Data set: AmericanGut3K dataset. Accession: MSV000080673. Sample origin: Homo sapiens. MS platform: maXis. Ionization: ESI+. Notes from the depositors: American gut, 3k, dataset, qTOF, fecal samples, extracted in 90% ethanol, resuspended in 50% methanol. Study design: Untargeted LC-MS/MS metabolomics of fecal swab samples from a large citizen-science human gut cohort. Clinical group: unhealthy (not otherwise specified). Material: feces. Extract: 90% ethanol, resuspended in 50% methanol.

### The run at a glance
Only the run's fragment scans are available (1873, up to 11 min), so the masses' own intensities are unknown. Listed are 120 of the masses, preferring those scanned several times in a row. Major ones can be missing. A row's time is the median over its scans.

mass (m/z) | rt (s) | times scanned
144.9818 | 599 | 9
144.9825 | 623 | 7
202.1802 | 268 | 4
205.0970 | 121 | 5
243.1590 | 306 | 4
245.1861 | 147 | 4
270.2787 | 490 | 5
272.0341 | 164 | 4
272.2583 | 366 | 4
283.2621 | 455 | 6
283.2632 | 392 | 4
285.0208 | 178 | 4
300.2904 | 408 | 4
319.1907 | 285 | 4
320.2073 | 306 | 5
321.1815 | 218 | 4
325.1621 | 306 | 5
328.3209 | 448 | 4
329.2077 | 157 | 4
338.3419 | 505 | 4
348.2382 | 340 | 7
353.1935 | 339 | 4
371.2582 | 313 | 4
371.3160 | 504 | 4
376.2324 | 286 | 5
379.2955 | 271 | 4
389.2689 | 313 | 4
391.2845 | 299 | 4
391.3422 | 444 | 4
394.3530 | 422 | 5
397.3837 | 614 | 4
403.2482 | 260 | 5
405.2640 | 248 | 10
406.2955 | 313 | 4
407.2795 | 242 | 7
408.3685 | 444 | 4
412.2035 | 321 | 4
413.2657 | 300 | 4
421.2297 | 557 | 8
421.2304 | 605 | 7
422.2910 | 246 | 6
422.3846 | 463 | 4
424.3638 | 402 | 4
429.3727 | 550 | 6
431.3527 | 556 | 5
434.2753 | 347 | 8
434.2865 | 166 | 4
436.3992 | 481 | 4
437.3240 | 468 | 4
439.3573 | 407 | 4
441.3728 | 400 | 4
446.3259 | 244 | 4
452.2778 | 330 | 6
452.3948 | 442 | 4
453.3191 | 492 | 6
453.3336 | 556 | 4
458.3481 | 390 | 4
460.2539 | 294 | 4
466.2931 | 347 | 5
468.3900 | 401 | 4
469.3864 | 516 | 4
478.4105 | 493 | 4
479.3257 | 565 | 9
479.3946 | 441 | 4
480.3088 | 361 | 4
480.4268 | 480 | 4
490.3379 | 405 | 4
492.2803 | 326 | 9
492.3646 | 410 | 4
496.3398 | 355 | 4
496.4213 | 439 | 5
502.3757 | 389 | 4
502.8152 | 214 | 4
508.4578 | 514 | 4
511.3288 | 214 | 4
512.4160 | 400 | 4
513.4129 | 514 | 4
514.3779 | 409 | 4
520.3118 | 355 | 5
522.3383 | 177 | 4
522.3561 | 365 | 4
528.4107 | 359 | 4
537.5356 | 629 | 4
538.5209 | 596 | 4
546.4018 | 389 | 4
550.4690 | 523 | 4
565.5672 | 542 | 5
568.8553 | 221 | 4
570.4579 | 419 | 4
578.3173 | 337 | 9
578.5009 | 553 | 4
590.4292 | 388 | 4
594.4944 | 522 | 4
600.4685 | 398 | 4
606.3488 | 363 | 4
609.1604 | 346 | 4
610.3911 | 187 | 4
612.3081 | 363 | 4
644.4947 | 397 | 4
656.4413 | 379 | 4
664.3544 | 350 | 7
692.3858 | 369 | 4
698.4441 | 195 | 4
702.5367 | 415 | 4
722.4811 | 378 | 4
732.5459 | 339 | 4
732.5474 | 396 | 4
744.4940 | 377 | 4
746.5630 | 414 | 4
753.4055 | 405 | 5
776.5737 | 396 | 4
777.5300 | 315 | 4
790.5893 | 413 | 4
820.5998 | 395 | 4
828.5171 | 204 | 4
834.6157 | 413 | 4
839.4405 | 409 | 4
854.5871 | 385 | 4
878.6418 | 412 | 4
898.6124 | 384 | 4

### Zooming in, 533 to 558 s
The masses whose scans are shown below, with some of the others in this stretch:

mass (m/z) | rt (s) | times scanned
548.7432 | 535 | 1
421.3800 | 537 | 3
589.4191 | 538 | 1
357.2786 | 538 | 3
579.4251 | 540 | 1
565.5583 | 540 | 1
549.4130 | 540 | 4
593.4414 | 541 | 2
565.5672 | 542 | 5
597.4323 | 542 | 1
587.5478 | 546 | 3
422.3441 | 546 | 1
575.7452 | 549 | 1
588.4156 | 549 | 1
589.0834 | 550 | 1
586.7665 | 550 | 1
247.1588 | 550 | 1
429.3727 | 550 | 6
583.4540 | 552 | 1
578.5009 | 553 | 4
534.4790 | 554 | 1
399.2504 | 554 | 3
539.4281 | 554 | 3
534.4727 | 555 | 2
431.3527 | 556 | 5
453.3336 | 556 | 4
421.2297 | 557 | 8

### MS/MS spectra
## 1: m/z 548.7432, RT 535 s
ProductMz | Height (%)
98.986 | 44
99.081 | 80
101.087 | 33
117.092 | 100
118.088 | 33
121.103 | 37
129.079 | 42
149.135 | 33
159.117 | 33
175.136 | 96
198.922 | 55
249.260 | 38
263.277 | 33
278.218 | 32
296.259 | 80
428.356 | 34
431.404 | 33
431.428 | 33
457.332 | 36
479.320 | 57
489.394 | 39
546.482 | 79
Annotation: Fragments with one fitting formula: 159.117 C12H15+, 99.081 C6H11O+. Formula: undetermined. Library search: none.

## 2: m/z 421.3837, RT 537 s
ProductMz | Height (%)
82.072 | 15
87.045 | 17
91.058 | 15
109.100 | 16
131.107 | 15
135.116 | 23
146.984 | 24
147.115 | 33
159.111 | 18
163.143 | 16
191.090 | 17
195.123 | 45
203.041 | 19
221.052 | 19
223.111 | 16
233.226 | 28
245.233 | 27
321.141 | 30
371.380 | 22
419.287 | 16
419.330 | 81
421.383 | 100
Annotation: Tentative composition C31H49+. This scan alone may not settle the call.

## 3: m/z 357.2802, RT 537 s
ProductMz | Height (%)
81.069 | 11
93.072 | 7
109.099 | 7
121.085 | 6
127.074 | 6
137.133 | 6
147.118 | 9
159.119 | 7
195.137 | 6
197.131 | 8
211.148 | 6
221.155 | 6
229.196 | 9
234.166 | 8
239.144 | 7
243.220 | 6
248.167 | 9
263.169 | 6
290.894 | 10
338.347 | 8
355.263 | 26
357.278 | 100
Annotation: The ion is C24H37O2+. This scan alone may not settle the call.

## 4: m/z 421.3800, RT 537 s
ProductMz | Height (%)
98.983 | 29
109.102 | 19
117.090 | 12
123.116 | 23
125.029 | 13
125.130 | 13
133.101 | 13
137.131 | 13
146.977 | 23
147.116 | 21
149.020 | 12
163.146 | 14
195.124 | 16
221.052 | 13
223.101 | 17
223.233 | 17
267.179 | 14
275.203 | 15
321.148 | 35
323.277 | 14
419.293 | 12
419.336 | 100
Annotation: Fragments with one fitting formula: 109.102 C8H13+. Formula: undetermined. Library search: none.

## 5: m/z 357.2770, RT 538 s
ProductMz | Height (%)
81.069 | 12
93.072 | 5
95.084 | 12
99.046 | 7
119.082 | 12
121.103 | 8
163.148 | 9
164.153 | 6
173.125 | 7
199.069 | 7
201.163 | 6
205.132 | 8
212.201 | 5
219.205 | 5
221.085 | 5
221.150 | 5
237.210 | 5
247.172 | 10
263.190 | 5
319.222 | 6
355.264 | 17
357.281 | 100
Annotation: Tentative composition C24H37O2+. This scan alone may not settle the call.

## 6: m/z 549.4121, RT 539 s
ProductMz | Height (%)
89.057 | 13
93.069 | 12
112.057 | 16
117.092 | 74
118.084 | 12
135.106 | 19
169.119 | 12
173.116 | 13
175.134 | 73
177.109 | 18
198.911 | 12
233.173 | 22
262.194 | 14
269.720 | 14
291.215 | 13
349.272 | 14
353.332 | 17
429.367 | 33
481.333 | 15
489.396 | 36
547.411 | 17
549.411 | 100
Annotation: Formula: undetermined. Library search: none.

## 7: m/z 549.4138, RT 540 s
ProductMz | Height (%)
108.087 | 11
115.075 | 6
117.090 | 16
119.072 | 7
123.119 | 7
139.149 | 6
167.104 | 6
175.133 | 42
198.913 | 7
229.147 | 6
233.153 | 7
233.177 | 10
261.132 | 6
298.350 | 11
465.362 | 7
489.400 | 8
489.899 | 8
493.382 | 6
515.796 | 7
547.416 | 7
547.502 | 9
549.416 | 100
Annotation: Tentative composition C33H57O6+. This scan alone may not settle the call.

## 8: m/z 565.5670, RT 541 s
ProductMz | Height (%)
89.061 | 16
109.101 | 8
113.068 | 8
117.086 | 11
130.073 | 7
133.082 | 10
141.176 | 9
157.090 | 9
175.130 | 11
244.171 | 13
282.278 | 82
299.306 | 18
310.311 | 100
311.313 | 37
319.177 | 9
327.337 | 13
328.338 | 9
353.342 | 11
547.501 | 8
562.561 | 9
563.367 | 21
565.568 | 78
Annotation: Tentative composition C36H73N2O2+.
Candidates for C36H72N2O2 [M+H]+, with the chance of each:
  0.21 N-[2-(hexadecanoylamino)ethyl]octadecanamide, CCCCCCCCCCCCCCCCCC(=O)NCCNC(=O)CCCCCCCCCCCCCCC
  0.10 N-[4-(hexadecanoylamino)butyl]hexadecanamide, CCCCCCCCCCCCCCCC(=O)NCCCCNC(=O)CCCCCCCCCCCCCCC
  0.69 something else
Annotated peaks:
  109.101: C8H13+
  282.278: C18H36NO+
  299.306: C18H39N2O+
  310.311: C20H40NO+
  327.337: C20H43N2O+
  353.342: C23H45O2+
  565.568: C36H73N2O2+ precursor

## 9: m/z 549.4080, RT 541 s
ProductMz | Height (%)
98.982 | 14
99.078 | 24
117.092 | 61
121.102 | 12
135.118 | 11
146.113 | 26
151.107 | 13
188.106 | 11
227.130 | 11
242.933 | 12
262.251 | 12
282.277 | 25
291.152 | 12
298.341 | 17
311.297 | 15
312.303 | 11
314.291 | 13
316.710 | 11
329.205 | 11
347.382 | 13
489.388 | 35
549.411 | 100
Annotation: Losses from the precursor: C2H4O2 to 489.388. Fragments with one fitting formula: 135.118 C10H15+, 121.102 C9H13+. Formula: undetermined. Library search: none.

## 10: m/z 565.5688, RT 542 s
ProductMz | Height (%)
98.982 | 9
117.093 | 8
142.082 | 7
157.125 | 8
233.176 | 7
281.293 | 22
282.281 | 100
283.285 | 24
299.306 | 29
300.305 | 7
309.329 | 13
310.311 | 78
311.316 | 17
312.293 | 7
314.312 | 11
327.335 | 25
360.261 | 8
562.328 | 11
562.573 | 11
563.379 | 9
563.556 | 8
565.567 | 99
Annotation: The ion is C36H73N2O2+. This scan alone may not settle the call.

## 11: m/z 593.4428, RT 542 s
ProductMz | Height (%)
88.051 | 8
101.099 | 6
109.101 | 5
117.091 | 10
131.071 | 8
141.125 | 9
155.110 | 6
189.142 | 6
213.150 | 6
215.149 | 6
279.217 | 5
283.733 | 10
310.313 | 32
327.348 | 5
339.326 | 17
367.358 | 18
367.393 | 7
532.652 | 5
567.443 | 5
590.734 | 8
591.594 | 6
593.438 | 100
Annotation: Fragments with one fitting formula: 109.101 C8H13+. Formula: undetermined. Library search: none.

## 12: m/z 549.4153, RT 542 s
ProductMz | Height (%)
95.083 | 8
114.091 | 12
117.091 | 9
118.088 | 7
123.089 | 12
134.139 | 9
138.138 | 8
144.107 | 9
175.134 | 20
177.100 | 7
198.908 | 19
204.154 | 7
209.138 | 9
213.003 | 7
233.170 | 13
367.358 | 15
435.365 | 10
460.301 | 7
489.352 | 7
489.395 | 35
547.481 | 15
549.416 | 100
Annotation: Tentative composition C33H57O6+.

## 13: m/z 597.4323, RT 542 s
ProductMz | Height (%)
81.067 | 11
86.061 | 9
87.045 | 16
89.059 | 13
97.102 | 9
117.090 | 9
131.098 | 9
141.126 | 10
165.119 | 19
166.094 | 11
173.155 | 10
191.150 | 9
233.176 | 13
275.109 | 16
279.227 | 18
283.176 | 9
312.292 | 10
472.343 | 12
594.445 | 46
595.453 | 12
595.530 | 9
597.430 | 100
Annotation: Fragments with one fitting formula: 89.059 C4H9O2+, 86.061 C4H8NO+. Possible markers: 89.059 (polyethylene glycol unit). Formula: undetermined. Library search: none.

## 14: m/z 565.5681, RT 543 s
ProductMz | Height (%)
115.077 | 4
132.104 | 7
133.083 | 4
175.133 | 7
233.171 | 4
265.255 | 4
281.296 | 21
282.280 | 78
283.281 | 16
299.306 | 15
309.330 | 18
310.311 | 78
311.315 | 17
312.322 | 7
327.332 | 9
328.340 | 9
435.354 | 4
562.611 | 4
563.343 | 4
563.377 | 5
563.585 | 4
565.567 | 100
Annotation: Likely N-[2-(hexadecanoylamino)ethyl]octadecanamide, CCCCCCCCCCCCCCCCCC(=O)NCCNC(=O)CCCCCCCCCCCCCCC or a close isomer (C36H72N2O2, [M+H]+). Likely class: Fatty Acyls. This scan alone may not settle the call.
Annotated peaks:
  281.296: C18H37N2+
  282.280: C18H36NO+
  299.306: C18H39N2O+
  310.311: C20H40NO+
  565.567: C36H73N2O2+ precursor

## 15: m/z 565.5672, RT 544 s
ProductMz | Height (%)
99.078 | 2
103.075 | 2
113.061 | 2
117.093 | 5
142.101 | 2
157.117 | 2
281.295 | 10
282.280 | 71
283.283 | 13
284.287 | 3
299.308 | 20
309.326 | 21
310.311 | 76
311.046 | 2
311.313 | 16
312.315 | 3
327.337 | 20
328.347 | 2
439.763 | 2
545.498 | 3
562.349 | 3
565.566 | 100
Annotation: Likely N-[2-(hexadecanoylamino)ethyl]octadecanamide, CCCCCCCCCCCCCCCCCC(=O)NCCNC(=O)CCCCCCCCCCCCCCC or a close isomer (C36H72N2O2, [M+H]+).
Annotated peaks:
  281.295: C18H37N2+
  282.280: C18H36NO+
  309.326: C20H41N2+
  310.311: C20H40NO+
  327.337: C20H43N2O+
  565.566: C36H73N2O2+ precursor

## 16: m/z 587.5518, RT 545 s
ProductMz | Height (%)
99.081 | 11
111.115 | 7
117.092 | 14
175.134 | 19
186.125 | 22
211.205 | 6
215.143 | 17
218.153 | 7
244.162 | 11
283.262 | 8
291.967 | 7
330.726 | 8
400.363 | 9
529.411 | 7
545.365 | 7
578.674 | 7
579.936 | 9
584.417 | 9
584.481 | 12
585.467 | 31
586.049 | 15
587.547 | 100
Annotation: Elutes with scan 14, and together they fit one molecule, C36H72N2O2, as [M+H]+ there and [M+Na]+ here. The ion is then C36H72N2NaO2+.

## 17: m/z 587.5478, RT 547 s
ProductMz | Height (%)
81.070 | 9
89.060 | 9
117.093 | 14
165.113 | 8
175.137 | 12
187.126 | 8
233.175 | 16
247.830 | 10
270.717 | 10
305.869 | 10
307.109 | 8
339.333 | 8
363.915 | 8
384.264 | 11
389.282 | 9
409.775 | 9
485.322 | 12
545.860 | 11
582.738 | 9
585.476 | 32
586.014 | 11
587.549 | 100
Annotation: Appears at about the same time as scan 14, and together they fit one molecule, C36H72N2O2, as [M+H]+ there and [M+Na]+ here. That would make the ion C36H72N2NaO2+.

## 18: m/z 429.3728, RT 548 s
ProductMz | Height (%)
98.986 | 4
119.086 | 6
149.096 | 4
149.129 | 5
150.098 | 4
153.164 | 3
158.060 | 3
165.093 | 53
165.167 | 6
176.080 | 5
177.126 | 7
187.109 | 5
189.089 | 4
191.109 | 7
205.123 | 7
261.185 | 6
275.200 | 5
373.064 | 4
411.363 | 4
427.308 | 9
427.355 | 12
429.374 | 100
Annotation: The ion is C29H49O2+.

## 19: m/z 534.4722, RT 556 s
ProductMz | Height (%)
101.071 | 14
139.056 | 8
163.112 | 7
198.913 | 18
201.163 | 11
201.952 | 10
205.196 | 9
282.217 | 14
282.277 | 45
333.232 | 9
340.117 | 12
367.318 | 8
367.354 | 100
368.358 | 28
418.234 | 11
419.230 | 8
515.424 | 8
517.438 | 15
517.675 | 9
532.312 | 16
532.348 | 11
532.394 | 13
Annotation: Fragments with one fitting formula: 163.112 C11H15O+, 101.071 C4H9N2O+. Formula: undetermined. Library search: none.

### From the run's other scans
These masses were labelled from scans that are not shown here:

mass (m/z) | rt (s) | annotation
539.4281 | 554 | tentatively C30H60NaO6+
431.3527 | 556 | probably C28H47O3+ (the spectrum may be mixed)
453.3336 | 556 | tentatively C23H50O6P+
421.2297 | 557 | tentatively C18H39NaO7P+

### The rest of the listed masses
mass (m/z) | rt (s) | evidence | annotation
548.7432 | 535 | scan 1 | unlabelled
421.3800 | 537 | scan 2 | tentatively C31H49+
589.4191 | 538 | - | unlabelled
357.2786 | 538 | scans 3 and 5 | probably C24H37O2+
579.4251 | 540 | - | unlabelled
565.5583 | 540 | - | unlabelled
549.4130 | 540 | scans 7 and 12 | tentatively C33H57O6+
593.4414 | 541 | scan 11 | unlabelled
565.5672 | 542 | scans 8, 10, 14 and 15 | likely N-[2-(hexadecanoylamino)ethyl]octadecanamide or an isomer, C36H72N2O2 [M+H]+, usually a lab contaminant
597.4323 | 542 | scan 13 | unlabelled
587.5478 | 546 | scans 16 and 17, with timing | probably [M+Na]+ of the molecule that gives 565.5672 (likely N-[2-(hexadecanoylamino)ethyl]octadecanamide or an isomer), usually a lab contaminant
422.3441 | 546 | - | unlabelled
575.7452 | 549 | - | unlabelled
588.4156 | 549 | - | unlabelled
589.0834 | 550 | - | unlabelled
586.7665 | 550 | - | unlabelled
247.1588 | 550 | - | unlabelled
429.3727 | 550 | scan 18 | probably C29H49O2+
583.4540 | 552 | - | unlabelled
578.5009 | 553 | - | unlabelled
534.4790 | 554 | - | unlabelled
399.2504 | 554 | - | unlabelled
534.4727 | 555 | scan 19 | unlabelled

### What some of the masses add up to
- At 542 s, 2 masses probably come from one molecule, likely N-[2-(hexadecanoylamino)ethyl]octadecanamide or an isomer (C36H72N2O2), usually a lab contaminant: 565.5672 [M+H]+ and 587.5478 [M+Na]+.